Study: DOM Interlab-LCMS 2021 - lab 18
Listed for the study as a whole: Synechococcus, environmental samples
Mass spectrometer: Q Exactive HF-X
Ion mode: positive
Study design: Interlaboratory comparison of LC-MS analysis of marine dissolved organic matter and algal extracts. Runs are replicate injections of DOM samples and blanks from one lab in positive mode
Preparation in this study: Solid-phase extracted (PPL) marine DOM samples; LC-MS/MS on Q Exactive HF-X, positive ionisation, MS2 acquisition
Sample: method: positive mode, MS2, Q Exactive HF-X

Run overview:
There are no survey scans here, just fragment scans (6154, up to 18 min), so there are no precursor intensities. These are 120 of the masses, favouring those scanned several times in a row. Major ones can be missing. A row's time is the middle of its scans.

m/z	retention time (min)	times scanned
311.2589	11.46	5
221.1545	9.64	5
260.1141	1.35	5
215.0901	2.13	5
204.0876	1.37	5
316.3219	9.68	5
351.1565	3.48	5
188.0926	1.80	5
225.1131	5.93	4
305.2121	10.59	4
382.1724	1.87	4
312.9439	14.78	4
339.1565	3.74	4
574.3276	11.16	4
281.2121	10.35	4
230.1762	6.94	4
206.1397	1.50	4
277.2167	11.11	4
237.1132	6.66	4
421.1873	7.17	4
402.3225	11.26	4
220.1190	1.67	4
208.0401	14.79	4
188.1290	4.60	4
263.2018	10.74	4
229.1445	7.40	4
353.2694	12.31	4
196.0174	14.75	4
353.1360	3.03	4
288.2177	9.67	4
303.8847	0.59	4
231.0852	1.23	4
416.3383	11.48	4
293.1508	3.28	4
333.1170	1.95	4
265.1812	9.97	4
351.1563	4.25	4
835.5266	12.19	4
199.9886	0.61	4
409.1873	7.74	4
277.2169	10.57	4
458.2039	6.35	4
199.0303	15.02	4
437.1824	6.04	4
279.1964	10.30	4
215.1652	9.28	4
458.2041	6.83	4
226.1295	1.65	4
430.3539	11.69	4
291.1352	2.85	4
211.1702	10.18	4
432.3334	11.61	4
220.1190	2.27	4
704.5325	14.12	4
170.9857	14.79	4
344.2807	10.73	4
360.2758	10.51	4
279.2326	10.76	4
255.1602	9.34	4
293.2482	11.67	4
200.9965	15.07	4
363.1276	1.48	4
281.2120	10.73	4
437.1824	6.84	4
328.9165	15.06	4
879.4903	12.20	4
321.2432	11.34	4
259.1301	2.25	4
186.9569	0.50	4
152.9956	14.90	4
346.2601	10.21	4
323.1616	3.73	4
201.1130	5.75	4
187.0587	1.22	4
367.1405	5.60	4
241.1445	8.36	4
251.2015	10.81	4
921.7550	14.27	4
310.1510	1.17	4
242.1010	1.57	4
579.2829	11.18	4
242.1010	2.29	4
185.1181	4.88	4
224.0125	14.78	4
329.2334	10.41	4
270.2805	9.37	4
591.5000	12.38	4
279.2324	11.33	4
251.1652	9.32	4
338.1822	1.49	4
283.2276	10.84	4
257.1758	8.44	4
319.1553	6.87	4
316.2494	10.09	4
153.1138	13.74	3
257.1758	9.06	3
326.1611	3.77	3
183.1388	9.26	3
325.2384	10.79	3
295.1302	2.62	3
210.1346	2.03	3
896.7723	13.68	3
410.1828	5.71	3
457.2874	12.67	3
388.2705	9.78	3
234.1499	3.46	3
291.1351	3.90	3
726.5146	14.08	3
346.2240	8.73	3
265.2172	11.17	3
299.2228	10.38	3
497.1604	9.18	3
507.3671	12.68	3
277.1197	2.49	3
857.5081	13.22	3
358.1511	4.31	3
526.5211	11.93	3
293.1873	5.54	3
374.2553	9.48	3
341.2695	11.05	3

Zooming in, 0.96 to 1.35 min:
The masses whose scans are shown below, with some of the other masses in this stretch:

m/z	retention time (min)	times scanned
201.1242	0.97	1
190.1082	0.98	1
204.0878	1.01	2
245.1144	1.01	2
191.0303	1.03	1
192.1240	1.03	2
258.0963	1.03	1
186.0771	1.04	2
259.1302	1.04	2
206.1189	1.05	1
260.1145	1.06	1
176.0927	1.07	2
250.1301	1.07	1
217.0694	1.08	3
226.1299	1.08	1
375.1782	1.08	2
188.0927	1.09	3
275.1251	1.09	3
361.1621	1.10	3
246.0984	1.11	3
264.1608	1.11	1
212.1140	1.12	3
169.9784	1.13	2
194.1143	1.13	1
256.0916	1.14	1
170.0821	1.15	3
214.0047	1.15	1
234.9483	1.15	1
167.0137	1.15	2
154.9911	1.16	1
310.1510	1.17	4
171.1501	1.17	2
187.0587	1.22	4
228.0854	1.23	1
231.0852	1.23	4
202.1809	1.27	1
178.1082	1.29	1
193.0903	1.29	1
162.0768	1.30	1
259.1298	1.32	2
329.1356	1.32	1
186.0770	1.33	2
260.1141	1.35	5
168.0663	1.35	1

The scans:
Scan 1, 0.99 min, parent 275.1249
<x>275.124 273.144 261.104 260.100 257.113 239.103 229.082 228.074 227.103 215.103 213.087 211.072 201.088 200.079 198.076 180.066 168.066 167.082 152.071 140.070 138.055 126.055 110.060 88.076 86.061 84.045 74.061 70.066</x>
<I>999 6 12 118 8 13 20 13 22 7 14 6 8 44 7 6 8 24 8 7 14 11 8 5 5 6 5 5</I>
Likely formula C11H18N2O6 ([M+H]+, ion C11H19N2O6+). Confidence 0.94.
Ranked candidates for C11H18N2O6 [M+H]+:
0.07 Palythine-serine, COC1=C(NC(CO)C(=O)O)CC(O)(CO)CC1=N
0.03 COC1=C(NCO)CC(O)(CO)CC1=NCC(=O)O (in silico)
0.90 other

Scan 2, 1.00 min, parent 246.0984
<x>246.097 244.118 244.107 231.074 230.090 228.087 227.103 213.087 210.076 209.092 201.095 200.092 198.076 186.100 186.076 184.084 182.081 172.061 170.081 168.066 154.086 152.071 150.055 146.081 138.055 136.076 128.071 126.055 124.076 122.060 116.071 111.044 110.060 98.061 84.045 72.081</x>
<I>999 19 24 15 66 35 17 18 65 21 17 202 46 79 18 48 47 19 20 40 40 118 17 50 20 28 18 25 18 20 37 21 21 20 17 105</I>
Fragments: 210.076 C10H12NO4+, 200.092 C9H14NO4+, 152.071 C8H10NO2+, 72.081 C4H10N+. Ion formula C10H16NO6+; adduct and structure open. Confidence 0.93.

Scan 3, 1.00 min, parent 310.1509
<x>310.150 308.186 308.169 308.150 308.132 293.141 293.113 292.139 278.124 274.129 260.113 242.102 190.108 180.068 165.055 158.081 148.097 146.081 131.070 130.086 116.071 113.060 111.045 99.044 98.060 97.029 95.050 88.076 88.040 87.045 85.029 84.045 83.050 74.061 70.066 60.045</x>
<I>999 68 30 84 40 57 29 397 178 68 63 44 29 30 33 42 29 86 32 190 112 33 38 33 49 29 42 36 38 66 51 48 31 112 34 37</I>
Fragments: 292.139 C12H22NO7+, 278.124 C11H20NO7+, 146.081 C6H12NO3+, 130.086 C6H12NO2+, 116.071 C5H10NO2+, 74.061 C3H8NO+. Likely formula C12H23NO8 ([M+H]+, ion C12H24NO8+). Confidence 0.95.

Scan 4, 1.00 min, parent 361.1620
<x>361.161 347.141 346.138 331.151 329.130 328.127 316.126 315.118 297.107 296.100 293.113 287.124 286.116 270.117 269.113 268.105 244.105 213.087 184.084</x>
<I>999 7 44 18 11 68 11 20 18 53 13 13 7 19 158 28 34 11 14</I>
Assigned product ions: 331.151 C14H23N2O7+, 315.118 C13H19N2O7+, 297.107 C13H17N2O6+, 293.113 C14H17N2O5+, 287.124 C12H19N2O6+, 269.113 C12H17N2O5+. Likely formula C15H24N2O8 ([M+H]+, ion C15H25N2O8+). Confidence 0.96.

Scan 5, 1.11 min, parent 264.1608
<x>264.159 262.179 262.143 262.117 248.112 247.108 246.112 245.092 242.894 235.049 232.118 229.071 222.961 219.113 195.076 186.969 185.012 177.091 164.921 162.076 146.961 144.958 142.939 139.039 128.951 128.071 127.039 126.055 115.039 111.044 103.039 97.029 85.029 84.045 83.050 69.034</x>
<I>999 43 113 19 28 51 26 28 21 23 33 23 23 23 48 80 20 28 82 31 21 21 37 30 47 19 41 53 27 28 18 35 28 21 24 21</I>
Ion formula probably C15H22NO3+. The call may need more than this one scan.

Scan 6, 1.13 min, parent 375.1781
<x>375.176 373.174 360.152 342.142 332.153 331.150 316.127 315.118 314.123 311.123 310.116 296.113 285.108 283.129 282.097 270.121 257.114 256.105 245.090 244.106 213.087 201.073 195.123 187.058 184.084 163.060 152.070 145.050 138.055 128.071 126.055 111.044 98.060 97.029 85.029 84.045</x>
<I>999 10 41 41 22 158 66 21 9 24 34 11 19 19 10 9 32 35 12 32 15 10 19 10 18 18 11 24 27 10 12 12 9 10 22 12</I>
Likely formula C16H26N2O8 ([M+H]+, ion C16H27N2O8+). Confidence 0.85.

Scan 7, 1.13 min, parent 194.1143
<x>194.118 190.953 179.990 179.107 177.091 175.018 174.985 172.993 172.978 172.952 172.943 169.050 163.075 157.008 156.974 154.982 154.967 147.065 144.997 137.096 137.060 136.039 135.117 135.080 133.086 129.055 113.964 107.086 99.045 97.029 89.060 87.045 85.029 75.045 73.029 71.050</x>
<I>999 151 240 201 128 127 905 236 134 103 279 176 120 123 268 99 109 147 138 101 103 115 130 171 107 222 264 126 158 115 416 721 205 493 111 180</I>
By mass alone: 89.060 C4H9O2+, 87.045 C4H7O2+, 85.029 C4H5O2+, 75.045 C3H7O2+, 71.050 C4H7O+.

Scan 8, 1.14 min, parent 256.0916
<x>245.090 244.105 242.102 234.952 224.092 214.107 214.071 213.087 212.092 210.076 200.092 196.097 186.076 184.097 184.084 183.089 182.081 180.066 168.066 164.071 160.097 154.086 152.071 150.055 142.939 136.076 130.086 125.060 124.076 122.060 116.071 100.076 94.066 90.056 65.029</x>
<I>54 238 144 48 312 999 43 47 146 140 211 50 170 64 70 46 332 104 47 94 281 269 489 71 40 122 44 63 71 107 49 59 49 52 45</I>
By mass alone: 100.076 C5H10NO+, 90.056 C3H8NO2+.

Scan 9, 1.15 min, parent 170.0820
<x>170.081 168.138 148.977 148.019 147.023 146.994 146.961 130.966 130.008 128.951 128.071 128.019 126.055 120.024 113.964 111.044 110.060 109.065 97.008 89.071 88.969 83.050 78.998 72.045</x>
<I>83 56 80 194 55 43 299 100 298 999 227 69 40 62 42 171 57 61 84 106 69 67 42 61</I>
Mass differences fit C2H2O to 128.071. Ion formula C8H12NO3+; adduct and structure open. Another ion of the same compound would help confirm this. Some main peaks are unassigned, so the spectrum may be mixed.

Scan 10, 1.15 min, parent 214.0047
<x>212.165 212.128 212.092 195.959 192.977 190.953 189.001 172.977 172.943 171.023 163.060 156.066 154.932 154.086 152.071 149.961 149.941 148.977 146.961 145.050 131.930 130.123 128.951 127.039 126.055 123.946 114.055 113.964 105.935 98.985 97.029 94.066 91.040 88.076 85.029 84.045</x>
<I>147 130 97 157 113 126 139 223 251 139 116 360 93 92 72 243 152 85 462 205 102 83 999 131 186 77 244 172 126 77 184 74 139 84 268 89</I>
Reads as inorganic or metal-containing ion. This scan alone may not settle the call. Confidence 0.78.

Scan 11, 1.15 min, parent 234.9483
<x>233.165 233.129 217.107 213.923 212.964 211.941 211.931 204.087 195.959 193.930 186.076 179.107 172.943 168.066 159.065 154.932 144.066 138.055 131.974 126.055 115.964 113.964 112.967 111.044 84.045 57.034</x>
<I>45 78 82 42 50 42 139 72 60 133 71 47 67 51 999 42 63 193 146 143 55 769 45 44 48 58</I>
Reads as iron adduct ion (FeC9H6NOCl+). Confidence 0.76.

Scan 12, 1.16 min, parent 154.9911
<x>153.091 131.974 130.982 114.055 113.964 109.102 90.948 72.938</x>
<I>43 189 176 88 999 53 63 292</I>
Reads as inorganic or metal-containing ion. Confidence 0.80.

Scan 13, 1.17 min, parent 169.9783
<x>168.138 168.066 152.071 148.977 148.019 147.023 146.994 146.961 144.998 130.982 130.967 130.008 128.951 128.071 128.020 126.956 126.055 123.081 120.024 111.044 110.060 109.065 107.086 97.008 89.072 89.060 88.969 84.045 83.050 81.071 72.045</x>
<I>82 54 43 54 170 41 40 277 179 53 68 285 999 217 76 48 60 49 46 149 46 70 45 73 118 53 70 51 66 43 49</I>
Reads as iron adduct ion (FeC4H6N2O2+). Confidence 0.96.

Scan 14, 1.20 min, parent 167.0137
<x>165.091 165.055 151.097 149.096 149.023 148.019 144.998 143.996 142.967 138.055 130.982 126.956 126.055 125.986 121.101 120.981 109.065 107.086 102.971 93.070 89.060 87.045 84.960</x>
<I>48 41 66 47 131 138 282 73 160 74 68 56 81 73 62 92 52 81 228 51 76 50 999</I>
Reads as inorganic or metal-containing ion. This scan alone may not settle the call. Confidence 0.78.

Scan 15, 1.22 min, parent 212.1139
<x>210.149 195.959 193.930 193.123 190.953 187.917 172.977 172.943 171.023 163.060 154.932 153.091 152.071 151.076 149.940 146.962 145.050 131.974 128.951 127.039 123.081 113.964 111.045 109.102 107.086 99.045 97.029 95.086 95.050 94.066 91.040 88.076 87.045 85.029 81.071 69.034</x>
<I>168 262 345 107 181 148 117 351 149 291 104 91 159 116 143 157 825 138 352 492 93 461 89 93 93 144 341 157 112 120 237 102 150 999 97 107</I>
Assigned ions: 163.060 C6H11O5+, 145.050 C6H9O4+, 127.039 C6H7O3+, 97.029 C5H5O2+, 91.040 C3H7O3+, 85.029 C4H5O2+. Tentatively Methyl beta-galactoside, COC1OC(CO)C(O)C(O)C1O or a related isomer (C7H14O6, [M+NH4]+). Confidence 0.63.
Ranked candidates for C7H14O6 [M+NH4]+:
0.11 Methyl beta-galactoside, COC1OC(CO)C(O)C(O)C1O
0.89 other

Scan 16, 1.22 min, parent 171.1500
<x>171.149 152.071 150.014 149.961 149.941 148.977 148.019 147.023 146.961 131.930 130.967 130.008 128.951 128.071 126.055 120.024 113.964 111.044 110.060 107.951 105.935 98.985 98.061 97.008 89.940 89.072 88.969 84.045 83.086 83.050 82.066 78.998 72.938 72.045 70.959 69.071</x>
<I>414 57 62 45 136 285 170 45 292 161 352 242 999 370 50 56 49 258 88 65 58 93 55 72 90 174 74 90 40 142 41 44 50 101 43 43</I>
Ion formula probably C9H19N2O+. This scan alone may not settle the call. Some main peaks are unassigned, so the spectrum may be mixed.

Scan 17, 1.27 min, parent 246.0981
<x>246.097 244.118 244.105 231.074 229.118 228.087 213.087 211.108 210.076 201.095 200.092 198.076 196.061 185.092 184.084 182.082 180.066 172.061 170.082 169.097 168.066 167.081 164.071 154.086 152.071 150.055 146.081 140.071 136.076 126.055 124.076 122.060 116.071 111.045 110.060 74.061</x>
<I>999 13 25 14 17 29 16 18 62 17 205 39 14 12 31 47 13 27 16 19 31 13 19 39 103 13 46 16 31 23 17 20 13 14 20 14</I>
Mass differences fit H2O to 228.087, 2 H2O to 210.076, CH2O2 to 200.092, CH2O2 + H2O to 182.082. Tentatively Mycosporine glycine, COC1=C(NCC(=O)O)CC(O)(CO)CC1=O (C10H15NO6, [M+H]+). Confidence 0.51.
Ranked candidates for C10H15NO6 [M+H]+:
0.51 Mycosporine glycine, COC1=C(NCC(=O)O)CC(O)(CO)CC1=O
0.49 other

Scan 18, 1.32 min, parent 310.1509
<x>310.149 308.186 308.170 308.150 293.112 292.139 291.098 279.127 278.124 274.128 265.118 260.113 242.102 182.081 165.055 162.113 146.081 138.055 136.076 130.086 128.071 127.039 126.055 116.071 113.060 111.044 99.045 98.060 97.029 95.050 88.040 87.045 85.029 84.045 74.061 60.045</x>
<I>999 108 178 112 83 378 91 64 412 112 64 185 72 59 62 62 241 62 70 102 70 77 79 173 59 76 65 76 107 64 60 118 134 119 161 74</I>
Likely formula C12H23NO8 ([M+H]+, ion C12H24NO8+). Confidence 0.91.

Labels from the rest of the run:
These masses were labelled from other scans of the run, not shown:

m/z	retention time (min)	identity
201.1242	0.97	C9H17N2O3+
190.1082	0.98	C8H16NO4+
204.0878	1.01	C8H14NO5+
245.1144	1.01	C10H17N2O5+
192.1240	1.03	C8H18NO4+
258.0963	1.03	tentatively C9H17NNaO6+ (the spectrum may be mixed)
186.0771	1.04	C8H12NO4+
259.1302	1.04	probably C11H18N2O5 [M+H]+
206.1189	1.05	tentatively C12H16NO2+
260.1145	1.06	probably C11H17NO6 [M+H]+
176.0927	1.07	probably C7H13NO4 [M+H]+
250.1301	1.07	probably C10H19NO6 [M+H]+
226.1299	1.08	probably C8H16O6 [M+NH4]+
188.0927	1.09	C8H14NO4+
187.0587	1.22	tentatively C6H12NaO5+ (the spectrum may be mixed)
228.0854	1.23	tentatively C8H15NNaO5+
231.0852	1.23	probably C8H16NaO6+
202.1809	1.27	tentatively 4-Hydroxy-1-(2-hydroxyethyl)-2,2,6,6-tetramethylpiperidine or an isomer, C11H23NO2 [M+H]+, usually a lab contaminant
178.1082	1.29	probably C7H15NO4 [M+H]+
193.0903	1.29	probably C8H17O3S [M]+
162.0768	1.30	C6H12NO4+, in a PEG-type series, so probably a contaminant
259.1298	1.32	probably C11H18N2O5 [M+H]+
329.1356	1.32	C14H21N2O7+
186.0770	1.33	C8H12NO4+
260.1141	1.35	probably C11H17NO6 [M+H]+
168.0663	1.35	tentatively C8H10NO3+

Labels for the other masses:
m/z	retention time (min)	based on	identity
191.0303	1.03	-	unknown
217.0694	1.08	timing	probably [M+Na]+ of the molecule that gives 212.1140 (tentatively Methyl beta-galactoside or an isomer)
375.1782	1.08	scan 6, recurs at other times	probably C16H26N2O8 [M+H]+ (perhaps background, or a peak's tail)
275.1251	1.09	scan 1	probably C11H18N2O6 [M+H]+
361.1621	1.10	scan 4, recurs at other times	probably C15H24N2O8 [M+H]+ (perhaps background, or a peak's tail)
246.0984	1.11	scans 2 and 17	tentatively Mycosporine glycine, C10H15NO6 [M+H]+
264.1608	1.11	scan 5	tentatively C15H22NO3+
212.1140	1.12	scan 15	tentatively Methyl beta-galactoside or an isomer, C7H14O6 [M+NH4]+
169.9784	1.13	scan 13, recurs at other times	probably an iron adduct ion (perhaps background, or a peak's tail)
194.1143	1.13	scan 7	unknown
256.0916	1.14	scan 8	unknown
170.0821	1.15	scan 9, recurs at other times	probably C8H12NO3+ (the spectrum may be mixed) (perhaps background, or a peak's tail)
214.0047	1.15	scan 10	probably an inorganic or metal-containing ion
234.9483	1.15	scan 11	probably an iron adduct ion
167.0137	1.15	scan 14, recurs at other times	probably an inorganic or metal-containing ion (perhaps background, or a peak's tail)
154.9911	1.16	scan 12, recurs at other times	probably an inorganic or metal-containing ion (perhaps background, or a peak's tail)
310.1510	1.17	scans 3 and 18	probably C12H23NO8 [M+H]+
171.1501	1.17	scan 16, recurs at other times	tentatively C9H19N2O+ (the spectrum may be mixed) (perhaps background, or a peak's tail)

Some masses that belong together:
- At 1.12 min, 2 masses probably come from one molecule, tentatively Methyl beta-galactoside or an isomer (C7H14O6): 212.1140 [M+NH4]+ and 217.0694 [M+Na]+.